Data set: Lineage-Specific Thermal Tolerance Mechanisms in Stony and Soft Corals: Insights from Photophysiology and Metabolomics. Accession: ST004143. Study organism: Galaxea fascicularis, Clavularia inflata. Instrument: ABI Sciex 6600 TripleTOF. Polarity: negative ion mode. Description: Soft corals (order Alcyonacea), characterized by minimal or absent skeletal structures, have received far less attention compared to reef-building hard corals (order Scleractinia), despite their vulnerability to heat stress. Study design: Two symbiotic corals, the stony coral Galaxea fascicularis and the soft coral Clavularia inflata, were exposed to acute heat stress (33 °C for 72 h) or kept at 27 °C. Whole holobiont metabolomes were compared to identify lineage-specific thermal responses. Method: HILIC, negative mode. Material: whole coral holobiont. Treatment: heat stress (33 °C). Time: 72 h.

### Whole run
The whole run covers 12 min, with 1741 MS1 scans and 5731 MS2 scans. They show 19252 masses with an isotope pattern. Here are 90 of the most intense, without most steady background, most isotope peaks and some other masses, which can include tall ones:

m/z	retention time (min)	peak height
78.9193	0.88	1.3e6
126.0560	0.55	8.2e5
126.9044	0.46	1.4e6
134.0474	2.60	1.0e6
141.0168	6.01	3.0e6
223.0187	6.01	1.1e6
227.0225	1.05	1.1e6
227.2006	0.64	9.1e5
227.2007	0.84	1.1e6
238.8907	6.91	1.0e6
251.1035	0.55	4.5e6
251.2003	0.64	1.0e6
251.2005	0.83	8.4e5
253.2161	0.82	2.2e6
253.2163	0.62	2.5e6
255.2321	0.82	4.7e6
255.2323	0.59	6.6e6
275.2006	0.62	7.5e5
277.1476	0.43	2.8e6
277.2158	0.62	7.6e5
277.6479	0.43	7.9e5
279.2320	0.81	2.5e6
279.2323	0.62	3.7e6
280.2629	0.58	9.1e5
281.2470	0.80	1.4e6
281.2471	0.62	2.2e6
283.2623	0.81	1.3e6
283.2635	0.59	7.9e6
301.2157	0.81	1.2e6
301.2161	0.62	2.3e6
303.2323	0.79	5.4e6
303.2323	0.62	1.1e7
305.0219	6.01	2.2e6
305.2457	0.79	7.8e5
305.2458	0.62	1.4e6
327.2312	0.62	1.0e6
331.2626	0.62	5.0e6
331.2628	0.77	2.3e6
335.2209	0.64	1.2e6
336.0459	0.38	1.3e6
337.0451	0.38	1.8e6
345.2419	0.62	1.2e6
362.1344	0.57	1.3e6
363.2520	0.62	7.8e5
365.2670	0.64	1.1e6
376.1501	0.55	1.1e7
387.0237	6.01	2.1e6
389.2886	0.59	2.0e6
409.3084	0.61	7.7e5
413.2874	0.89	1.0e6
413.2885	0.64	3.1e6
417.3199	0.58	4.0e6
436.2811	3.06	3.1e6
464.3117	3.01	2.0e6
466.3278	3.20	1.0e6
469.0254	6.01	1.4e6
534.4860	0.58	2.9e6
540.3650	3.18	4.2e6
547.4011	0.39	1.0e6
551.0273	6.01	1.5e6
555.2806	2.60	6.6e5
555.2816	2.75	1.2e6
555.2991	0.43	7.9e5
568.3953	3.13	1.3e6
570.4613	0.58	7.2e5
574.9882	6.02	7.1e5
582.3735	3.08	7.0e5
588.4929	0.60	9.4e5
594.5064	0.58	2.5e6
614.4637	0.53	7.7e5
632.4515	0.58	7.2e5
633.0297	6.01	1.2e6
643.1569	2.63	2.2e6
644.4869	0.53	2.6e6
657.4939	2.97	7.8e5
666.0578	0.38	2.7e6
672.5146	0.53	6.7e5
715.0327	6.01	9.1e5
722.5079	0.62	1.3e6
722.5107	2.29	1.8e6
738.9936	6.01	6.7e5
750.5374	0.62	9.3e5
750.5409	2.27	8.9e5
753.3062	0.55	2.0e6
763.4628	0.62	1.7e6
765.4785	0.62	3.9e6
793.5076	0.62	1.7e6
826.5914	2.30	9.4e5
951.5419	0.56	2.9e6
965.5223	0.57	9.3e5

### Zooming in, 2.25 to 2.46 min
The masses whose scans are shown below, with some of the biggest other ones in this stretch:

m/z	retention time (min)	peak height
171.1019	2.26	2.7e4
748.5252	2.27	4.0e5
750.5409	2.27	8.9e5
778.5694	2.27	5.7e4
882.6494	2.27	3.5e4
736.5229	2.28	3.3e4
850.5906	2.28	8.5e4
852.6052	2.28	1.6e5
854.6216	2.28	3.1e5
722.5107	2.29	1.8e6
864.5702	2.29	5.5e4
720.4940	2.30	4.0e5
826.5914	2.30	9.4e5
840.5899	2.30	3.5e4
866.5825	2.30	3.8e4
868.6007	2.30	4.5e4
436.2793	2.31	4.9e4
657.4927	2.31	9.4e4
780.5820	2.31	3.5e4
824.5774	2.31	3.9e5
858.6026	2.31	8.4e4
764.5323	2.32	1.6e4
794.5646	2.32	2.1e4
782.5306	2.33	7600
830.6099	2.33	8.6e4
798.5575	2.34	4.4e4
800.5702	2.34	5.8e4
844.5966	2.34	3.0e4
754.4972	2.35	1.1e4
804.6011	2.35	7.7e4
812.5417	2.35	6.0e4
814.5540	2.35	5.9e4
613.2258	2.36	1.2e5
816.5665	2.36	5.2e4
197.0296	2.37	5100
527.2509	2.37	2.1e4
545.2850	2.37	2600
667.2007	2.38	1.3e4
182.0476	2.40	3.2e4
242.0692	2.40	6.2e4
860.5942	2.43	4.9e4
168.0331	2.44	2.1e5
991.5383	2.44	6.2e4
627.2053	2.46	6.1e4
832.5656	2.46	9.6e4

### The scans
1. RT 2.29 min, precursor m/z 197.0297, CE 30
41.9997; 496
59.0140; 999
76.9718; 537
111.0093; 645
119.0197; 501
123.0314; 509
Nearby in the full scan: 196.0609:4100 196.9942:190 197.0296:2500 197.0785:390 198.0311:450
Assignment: Tentative composition C6H5N4O4-. This scan alone may not settle the call. Estimated probability 0.70.
Ranked candidates for C6H6N4O4 [M-H]-:
  1-methoxy-7,9-dihydro-3H-purine-2,6,8-trione, COn1c(=O)[nH]c2[nH]c(=O)[nH]c2c1=O (0.12)
  1-(hydroxymethyl)-7,9-dihydro-3H-purine-2,6,8-trione, O=c1[nH]c2[nH]c(=O)n(CO)c(=O)c2[nH]1 (0.03)
  none of these (0.85)
Peaks:
  41.9997 CNO-
  59.0140 C2H3O2-
  123.0314 C4H3N4O- (C2H2O3 lost)

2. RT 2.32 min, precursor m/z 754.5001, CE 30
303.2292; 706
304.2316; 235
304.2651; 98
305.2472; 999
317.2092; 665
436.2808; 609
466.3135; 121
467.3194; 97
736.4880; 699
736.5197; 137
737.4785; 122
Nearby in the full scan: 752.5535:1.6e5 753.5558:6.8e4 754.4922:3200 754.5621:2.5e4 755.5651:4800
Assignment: Tentative composition C41H73NO9P-. Estimated probability 0.81. Class: Glycerophospholipids.
Peaks:
  304.2651 C20H34NO-
  305.2472 C20H33O2-
  317.2092 C20H29O3-
  436.2808 C21H43NO6P-
  736.4880 C41H71NO8P- (H2O lost)
  737.4785 C41H70O9P- (NH3 lost)

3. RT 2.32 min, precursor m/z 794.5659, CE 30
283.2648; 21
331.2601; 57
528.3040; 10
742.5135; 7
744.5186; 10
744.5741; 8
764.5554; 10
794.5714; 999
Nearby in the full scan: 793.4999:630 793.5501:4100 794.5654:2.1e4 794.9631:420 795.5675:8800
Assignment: Composition C45H81NO8P-; not identified further.

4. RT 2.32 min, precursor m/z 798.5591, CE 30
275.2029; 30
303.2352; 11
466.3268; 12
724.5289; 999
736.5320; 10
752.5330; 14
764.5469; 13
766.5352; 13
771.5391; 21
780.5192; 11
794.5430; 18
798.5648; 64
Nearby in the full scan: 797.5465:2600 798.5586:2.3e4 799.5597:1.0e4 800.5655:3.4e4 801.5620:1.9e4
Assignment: Composition C44H81NO9P-; not identified further. Estimated probability 0.97.

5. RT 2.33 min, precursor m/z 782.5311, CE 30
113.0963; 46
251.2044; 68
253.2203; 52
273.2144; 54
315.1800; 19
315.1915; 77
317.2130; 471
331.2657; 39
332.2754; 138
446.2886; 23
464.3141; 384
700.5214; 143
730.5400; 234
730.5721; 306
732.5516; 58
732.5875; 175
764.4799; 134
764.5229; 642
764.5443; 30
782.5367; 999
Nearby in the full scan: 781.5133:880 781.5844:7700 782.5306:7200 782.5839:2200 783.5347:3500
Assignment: Tentative composition C43H77NO9P-.
Peaks:
  113.0963 C7H13O-
  315.1915 C13H32O6P-
  317.2130 C20H29O3-
  331.2657 C22H35O2-
  464.3141 C23H47NO6P-
  700.5214 C39H75NO7P- (C4H2O2 lost)
  764.5229 C43H75NO8P- (H2O lost)
  782.5367 C43H77NO9P- precursor

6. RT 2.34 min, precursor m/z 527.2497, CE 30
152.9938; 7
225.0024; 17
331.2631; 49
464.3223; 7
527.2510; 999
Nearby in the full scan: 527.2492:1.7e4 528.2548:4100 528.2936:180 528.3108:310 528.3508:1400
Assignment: Tentatively the lipid SQMG 14:0 (C23H44O11S, [M-H]-). This scan alone may not settle the call. Estimated probability 0.56.
Peaks:
  331.2631 C22H35O2-
  527.2510 C23H43O11S- precursor

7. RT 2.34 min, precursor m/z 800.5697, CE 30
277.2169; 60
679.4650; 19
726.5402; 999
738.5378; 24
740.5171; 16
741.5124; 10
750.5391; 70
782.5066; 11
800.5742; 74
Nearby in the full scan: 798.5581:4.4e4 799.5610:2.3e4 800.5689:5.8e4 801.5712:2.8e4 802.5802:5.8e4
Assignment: Tentative composition C44H81NO9P-. What was isolated is the M+2 isotope of that ion. Estimated probability 0.83.

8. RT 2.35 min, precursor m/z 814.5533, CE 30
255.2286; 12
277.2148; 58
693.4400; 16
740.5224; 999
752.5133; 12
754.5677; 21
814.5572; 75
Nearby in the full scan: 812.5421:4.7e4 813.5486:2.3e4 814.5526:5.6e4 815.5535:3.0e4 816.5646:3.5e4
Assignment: Likely formula C42H78NO8P ([M+CH3COO]-, ion C44H81NO10P-). Estimated probability 0.76. Class: Glycerophospholipids.
Peaks:
  277.2148 C18H29O2-
  740.5224 C41H75NO8P- (C3H6O2 lost)
  814.5572 C44H81NO10P- precursor

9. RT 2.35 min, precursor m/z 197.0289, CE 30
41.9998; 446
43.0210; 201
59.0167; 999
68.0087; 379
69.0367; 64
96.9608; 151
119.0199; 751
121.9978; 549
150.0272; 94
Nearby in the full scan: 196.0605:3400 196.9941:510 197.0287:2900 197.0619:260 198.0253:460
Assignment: Tentative composition C6H5N4O4-. This scan alone may not settle the call. Much of the strong signal is not assigned to this ion.

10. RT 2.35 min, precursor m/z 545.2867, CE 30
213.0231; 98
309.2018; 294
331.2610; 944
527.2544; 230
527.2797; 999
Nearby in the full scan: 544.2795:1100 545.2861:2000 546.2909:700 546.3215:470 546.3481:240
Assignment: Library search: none. Candidate ion formulas, none certain: C29H41N2O8- 0.16; C26H45N2O8S- 0.14; C22H45N2O13- 0.10. Neutral losses: H2O to 527.2797.

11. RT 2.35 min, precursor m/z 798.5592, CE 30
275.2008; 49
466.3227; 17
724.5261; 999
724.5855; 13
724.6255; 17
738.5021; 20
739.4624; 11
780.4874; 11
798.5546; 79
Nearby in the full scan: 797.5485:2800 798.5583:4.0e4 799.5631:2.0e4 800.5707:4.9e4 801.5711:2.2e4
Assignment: Tentative composition C42H82NNaO9P-. Another ion of the same compound would help confirm this. Estimated probability 0.88.

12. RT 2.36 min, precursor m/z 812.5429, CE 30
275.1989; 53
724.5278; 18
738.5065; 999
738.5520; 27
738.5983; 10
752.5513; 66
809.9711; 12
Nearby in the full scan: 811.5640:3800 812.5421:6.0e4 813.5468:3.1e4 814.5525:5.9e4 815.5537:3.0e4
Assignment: Likely the lipid PC 34:4 (C42H76NO8P, [M+CH3COO]-). This scan alone may not settle the call. Estimated probability 0.81.
Peaks:
  275.1989 C18H27O2-
  738.5065 C41H73NO8P- (C3H6O2 lost)

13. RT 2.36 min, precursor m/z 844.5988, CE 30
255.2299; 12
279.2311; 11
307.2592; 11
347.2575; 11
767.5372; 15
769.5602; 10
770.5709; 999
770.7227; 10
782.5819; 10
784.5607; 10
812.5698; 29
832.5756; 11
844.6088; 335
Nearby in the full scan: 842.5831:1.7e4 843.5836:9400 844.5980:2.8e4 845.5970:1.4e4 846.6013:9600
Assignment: Likely formula C44H84NO8P ([M+CH3COO]-, ion C46H87NO10P-). Estimated probability 0.85. Class: Glycerophospholipids. This scan alone may not settle the call.

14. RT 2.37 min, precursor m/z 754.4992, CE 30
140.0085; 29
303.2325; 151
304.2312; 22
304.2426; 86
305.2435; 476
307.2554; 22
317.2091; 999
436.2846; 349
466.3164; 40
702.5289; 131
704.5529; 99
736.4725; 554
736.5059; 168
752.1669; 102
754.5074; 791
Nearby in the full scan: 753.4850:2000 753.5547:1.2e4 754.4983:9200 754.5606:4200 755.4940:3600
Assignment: Tentative composition C41H73NO9P-. Estimated probability 0.53.
Peaks:
  303.2325 C20H31O2-
  317.2091 C20H29O3-
  436.2846 C21H43NO6P-
  466.3164 C26H44NO6-
  754.5074 C41H73NO9P- precursor

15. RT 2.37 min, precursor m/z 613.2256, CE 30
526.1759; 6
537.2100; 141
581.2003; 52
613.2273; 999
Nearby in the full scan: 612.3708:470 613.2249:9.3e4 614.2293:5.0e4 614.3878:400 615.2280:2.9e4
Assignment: Tentative composition C32H37O12-. Estimated probability 0.57.
Peaks:
  537.2100 C30H33O9- (C2H4O3 lost)
  581.2003 C31H33O11- (CH4O lost)
  613.2273 C32H37O12- precursor

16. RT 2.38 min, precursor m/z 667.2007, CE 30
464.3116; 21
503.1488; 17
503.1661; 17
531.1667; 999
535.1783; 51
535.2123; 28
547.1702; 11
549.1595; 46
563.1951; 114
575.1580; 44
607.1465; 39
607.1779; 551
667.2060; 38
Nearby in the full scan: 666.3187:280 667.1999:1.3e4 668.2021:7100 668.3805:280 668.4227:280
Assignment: Tentative composition C34H35O14-. Estimated probability 0.57.
Peaks:
  563.1951 C31H31O10-
  575.1580 C31H27O11- (C3H8O3 lost)
  607.1779 C32H31O12- (C2H4O2 lost)
  667.2060 C34H35O14- precursor

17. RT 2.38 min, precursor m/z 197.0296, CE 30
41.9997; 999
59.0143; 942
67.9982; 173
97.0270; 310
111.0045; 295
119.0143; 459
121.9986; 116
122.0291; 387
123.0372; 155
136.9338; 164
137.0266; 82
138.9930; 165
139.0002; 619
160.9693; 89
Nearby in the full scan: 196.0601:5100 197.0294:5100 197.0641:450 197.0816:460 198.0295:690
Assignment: Tentative composition C6H5N4O4-. This scan alone may not settle the call. Much of the strong signal is not assigned to this ion.

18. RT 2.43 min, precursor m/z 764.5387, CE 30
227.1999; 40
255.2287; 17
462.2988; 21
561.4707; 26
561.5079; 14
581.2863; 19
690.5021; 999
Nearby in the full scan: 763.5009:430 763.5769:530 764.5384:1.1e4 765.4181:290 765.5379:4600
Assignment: Lipid PC 30:0 (C38H76NO8P, [M+CH3COO]-); chains and positions are not fixed. Estimated probability 0.96.
Peaks:
  227.1999 C14H27O2-
  690.5021 C37H73NO8P- (C3H6O2 lost)

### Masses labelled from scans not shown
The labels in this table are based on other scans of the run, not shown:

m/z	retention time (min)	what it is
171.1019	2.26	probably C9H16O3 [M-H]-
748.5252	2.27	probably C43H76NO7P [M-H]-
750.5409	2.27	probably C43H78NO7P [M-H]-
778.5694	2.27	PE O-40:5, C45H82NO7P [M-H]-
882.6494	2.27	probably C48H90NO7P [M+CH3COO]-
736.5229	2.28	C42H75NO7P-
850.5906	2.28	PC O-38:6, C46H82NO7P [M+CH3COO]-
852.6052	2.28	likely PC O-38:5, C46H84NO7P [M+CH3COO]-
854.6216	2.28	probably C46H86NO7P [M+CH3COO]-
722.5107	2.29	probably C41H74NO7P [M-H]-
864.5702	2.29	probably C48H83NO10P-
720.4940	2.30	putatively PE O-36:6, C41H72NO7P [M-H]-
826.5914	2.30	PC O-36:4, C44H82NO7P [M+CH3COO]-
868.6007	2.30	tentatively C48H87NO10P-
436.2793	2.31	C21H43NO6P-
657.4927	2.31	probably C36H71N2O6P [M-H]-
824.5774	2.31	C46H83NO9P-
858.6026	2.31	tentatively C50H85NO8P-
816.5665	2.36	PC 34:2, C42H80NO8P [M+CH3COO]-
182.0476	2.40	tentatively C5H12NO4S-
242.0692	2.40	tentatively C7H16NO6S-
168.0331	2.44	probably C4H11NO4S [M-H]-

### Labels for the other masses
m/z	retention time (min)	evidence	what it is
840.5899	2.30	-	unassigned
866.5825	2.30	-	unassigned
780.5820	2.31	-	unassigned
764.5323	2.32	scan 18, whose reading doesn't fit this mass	unassigned
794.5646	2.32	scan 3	probably C45H81NO8P-
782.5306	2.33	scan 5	tentatively C43H77NO9P-
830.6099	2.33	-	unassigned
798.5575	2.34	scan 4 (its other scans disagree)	C44H81NO9P-
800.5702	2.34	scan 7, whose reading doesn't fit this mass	unassigned
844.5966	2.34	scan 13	probably C44H84NO8P [M+CH3COO]-
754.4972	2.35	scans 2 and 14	tentatively C41H73NO9P-
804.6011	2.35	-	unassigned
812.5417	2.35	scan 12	likely PC 34:4, C42H76NO8P [M+CH3COO]-
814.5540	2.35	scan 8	probably C42H78NO8P [M+CH3COO]-
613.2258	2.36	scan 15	tentatively C32H37O12-
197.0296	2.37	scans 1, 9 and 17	tentatively C6H5N4O4-
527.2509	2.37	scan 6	tentatively SQMG 14:0, C23H44O11S [M-H]-
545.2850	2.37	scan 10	unassigned
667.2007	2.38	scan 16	tentatively C34H35O14-
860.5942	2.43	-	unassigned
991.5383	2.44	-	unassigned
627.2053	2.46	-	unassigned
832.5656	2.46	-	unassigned